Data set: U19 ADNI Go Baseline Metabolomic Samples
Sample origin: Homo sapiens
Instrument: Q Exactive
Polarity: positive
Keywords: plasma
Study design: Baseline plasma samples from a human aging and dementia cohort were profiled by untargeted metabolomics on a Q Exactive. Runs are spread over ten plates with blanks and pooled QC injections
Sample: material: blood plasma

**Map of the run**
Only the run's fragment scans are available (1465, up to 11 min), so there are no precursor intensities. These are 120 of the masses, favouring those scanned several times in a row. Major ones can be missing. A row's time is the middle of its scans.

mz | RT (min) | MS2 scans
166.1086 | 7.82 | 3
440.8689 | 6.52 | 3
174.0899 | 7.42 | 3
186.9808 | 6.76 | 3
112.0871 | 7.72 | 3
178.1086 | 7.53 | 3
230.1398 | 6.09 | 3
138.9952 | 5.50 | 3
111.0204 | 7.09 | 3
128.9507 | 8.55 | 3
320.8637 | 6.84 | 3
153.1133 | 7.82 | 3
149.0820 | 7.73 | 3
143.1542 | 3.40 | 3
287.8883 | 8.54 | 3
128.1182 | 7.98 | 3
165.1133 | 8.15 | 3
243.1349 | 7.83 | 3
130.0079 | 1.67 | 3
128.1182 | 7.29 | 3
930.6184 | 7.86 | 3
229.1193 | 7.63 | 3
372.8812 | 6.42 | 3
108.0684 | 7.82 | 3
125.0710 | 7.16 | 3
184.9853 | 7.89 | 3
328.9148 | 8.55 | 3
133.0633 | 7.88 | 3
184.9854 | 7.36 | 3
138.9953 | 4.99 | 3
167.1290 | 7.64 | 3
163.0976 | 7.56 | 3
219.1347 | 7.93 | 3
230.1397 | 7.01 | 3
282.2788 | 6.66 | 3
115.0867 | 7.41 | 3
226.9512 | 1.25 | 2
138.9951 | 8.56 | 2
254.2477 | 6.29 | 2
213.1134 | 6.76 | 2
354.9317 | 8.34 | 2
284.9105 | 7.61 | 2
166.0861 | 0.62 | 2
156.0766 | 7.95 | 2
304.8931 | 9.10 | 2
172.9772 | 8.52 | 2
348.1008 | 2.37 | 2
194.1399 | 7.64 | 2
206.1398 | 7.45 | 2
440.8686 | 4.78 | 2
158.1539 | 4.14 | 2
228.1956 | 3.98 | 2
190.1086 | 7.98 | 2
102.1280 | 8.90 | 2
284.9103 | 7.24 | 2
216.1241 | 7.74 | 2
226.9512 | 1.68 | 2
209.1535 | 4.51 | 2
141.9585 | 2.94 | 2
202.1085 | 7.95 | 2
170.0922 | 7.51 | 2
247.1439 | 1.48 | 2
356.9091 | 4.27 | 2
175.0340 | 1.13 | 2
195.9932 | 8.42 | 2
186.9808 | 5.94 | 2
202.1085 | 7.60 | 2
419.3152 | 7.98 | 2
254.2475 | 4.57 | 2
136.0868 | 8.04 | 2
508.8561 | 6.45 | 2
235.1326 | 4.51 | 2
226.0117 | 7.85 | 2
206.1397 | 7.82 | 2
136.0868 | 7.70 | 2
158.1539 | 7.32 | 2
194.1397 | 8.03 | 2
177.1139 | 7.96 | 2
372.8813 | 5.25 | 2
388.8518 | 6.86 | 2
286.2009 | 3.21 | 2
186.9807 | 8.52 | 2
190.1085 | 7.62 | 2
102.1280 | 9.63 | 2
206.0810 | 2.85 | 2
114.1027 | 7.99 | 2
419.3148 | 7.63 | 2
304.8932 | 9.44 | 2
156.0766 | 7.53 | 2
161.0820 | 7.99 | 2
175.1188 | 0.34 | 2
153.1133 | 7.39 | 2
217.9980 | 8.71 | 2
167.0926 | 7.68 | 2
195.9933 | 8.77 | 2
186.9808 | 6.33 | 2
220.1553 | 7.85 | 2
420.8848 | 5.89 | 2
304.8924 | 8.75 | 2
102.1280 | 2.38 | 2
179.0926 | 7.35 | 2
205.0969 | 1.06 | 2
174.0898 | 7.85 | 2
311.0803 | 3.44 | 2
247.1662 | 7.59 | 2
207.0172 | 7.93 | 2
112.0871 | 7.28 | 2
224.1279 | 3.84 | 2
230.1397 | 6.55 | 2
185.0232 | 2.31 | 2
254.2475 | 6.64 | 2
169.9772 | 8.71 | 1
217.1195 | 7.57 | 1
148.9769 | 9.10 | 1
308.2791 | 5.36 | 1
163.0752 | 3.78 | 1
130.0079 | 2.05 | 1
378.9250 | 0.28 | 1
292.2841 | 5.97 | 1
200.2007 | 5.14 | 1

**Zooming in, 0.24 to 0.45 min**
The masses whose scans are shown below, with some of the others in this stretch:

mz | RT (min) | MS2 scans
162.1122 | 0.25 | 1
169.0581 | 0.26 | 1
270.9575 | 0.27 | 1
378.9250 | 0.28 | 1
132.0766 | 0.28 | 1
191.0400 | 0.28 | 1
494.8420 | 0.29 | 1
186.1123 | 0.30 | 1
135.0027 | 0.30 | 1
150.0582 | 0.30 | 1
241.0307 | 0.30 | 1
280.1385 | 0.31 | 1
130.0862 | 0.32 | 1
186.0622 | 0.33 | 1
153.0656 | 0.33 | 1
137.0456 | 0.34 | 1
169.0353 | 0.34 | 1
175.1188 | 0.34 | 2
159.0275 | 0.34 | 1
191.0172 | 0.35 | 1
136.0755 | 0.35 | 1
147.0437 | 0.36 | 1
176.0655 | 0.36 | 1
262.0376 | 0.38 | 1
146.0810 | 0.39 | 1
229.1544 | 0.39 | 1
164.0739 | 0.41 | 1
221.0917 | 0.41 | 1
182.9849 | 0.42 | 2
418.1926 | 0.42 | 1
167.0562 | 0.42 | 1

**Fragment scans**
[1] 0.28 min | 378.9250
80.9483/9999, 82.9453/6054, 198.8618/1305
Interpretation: Likely inorganic or metal-containing ion.

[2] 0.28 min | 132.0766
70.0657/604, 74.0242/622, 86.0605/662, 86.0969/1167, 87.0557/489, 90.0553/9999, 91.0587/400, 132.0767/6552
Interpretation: [M+H]+ of C4H9N3O2, probably Creatine, CN(CC(=O)O)C(=N)N. Class: Carboxylic acids and derivatives.
Candidates for C4H9N3O2 [M+H]+, with the chance of each: Creatine, CN(CC(=O)O)C(=N)N 0.89; none of these 0.11

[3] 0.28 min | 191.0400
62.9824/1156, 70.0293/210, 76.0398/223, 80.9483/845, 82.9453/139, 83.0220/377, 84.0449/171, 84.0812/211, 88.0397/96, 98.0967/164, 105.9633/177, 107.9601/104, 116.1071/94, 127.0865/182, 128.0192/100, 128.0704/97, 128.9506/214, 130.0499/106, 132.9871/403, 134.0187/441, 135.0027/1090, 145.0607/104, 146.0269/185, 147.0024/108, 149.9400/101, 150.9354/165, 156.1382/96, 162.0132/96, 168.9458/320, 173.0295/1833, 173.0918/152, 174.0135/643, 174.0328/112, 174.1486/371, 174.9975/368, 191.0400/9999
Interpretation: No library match. No confident formula. Losses from the precursor: NH3 to 174.0135, H2O to 173.0295.

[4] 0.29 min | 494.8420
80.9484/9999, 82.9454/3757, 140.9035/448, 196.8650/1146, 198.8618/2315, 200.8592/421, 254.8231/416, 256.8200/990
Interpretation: Likely inorganic or metal-containing ion.

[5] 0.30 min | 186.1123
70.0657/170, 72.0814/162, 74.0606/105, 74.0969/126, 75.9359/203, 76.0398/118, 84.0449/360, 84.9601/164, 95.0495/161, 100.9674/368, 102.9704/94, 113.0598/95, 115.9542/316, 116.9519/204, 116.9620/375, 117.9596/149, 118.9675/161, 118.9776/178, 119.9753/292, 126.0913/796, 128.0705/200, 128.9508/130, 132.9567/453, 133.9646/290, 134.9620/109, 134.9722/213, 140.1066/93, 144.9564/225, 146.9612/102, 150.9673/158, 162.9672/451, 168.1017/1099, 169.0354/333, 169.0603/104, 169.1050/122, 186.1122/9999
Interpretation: C9H16NO3+; most likely C9H15NO3 as [M+H]+. No structure assigned.

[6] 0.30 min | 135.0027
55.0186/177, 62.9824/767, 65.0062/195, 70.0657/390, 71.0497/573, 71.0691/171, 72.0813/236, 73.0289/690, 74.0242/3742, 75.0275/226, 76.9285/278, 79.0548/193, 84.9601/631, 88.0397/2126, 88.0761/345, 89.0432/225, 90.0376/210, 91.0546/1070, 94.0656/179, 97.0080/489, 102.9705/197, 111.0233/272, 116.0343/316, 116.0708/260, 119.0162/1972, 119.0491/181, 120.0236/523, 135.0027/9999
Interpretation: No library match. No confident formula.

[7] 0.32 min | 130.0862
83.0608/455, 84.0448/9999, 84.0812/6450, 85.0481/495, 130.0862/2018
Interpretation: Tentatively Pipecolic acid, O=C(O)C1CCCCN1 (C6H11NO2, [M+H]+). Class: Carboxylic acids and derivatives.
Candidates for C6H11NO2 [M+H]+, with the chance of each: Pipecolic acid, O=C(O)C1CCCCN1 0.69; none of these 0.31

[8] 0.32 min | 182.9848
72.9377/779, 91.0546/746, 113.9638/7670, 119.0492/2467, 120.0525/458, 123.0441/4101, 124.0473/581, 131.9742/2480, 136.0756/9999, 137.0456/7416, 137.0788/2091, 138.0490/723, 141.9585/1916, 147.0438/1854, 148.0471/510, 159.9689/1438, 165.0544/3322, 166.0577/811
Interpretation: Reads as iron adduct ion (FeC5H7N2O2+). A better scan would help confirm this.

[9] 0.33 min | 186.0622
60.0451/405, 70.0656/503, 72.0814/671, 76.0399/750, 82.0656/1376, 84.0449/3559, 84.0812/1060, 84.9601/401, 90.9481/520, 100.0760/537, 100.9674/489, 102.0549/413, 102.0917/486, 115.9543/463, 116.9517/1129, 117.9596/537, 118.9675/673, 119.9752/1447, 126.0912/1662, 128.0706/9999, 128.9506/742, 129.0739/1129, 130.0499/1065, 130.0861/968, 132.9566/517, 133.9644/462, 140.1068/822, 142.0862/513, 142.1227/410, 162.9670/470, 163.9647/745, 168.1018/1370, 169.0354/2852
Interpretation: Ion formula probably C5H8N5O3+. Another ion of the same compound would help confirm this.

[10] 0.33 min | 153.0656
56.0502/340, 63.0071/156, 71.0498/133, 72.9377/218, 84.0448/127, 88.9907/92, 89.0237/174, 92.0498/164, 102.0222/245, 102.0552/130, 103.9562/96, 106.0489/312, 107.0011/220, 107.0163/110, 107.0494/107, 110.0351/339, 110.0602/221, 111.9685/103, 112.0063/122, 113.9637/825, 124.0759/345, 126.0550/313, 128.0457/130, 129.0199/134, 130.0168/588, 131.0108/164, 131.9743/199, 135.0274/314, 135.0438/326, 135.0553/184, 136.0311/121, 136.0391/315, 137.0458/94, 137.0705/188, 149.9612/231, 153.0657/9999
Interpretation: C7H9N2O2+; most likely C7H8N2O2 as [M+H]+. No structure assigned.

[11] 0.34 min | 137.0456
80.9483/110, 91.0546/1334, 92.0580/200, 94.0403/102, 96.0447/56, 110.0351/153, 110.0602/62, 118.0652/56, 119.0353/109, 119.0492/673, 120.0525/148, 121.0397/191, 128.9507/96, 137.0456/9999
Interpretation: Ion formula C5H5N4O+; adduct and structure open.

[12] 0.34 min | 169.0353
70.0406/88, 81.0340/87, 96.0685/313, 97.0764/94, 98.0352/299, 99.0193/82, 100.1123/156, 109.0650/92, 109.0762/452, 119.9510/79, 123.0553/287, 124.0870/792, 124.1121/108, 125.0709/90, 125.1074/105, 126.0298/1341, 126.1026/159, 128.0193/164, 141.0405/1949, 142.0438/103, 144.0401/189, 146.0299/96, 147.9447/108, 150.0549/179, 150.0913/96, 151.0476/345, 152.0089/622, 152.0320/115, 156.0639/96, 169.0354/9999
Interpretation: [M+H]+ of C5H4N4O3, probably Uric acid, O=c1[nH]c(=O)c2[nH]c(O)nc2[nH]1. Class: Imidazopyrimidines.
Candidates for C5H4N4O3 [M+H]+, with the chance of each: Uric acid, O=c1[nH]c(=O)c2[nH]c(O)nc2[nH]1 0.78; 2,4-dihydro-1H-pyrazolo[4,3-d]pyrimidine-3,5,7-trione, O=c1[nH]c(=O)c2[nH][nH]c(=O)c2[nH]1 0.05; none of these 0.17

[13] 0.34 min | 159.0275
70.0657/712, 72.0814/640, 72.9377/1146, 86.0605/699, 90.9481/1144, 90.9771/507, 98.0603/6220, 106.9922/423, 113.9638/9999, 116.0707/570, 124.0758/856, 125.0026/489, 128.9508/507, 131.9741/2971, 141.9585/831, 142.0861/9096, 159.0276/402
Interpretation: Likely inorganic or metal-containing ion. A better scan would help confirm this.

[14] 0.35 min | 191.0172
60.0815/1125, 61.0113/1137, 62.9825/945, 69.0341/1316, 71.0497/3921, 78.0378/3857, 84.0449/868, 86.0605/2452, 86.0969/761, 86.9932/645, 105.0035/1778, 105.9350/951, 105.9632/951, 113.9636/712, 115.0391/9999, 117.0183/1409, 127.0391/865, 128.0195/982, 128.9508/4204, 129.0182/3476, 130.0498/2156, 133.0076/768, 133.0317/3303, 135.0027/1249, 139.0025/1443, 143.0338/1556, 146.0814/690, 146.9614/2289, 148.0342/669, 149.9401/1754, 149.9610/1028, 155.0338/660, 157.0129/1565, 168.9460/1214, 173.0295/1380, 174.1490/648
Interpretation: Comes out with scan 12, and together they fit one molecule, C5H4N4O3, as [M+H]+ there and [M+Na]+ here. From this scan alone: Likely inorganic or metal-containing ion. A better scan would help confirm this.

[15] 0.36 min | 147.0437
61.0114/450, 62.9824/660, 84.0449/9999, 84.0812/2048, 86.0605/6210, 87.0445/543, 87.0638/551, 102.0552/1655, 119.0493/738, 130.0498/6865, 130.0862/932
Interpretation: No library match. No confident formula. Low-mass fragments fit 86.0605 C4H8NO+, 84.0812 C5H10N+, 84.0449 C4H6NO+.

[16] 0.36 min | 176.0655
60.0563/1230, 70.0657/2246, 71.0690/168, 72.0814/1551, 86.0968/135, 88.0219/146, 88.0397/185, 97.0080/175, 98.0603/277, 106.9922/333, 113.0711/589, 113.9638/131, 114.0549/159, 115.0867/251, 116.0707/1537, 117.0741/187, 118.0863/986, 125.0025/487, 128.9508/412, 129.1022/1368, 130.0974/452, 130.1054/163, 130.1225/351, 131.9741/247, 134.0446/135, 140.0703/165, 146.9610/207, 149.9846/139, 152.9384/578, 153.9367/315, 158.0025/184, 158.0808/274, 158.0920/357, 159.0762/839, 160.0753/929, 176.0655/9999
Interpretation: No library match. No confident formula. Low-mass fragments fit 113.0711 C5H9N2O+, 98.0603 C5H8NO+, 88.0397 C3H6NO2+.

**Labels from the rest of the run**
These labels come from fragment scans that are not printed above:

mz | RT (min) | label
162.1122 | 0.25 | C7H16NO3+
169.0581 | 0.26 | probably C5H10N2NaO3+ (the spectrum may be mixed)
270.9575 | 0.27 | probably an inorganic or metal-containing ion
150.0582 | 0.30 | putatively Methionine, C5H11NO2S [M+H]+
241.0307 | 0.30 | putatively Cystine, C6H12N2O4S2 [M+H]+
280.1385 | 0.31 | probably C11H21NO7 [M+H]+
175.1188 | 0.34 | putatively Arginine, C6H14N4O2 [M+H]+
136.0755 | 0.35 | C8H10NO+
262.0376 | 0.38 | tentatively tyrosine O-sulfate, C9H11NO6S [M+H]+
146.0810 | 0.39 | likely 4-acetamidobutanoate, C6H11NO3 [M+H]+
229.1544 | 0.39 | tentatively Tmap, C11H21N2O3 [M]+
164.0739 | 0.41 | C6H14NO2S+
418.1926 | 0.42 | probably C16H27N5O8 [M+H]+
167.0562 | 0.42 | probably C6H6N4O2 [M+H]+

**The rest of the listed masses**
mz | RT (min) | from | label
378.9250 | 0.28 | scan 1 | probably an inorganic or metal-containing ion
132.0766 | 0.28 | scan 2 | likely Creatine, C4H9N3O2 [M+H]+
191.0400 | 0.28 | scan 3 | not assigned
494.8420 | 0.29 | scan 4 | probably an inorganic or metal-containing ion
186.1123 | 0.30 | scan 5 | probably C9H15NO3 [M+H]+
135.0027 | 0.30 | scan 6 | not assigned
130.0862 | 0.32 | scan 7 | tentatively Pipecolic acid, C6H11NO2 [M+H]+
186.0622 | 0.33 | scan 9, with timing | probably [M+NH4]+ of the molecule that gives 169.0353 (likely Uric acid)
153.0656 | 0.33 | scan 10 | probably C7H8N2O2 [M+H]+
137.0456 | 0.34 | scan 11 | probably C5H5N4O+
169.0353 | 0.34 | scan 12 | likely Uric acid, C5H4N4O3 [M+H]+
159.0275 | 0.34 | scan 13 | probably an inorganic or metal-containing ion
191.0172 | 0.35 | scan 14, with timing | probably [M+Na]+ of the molecule that gives 169.0353 (likely Uric acid)
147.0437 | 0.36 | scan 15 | not assigned
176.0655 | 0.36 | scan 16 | not assigned
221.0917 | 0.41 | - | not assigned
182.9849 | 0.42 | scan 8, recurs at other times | probably an iron adduct ion (perhaps background, or a peak's tail)

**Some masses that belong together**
- At 0.34 min, 3 masses probably come from one molecule, likely Uric acid (C5H4N4O3): 169.0353 [M+H]+, 191.0172 [M+Na]+ and 186.0622 [M+NH4]+.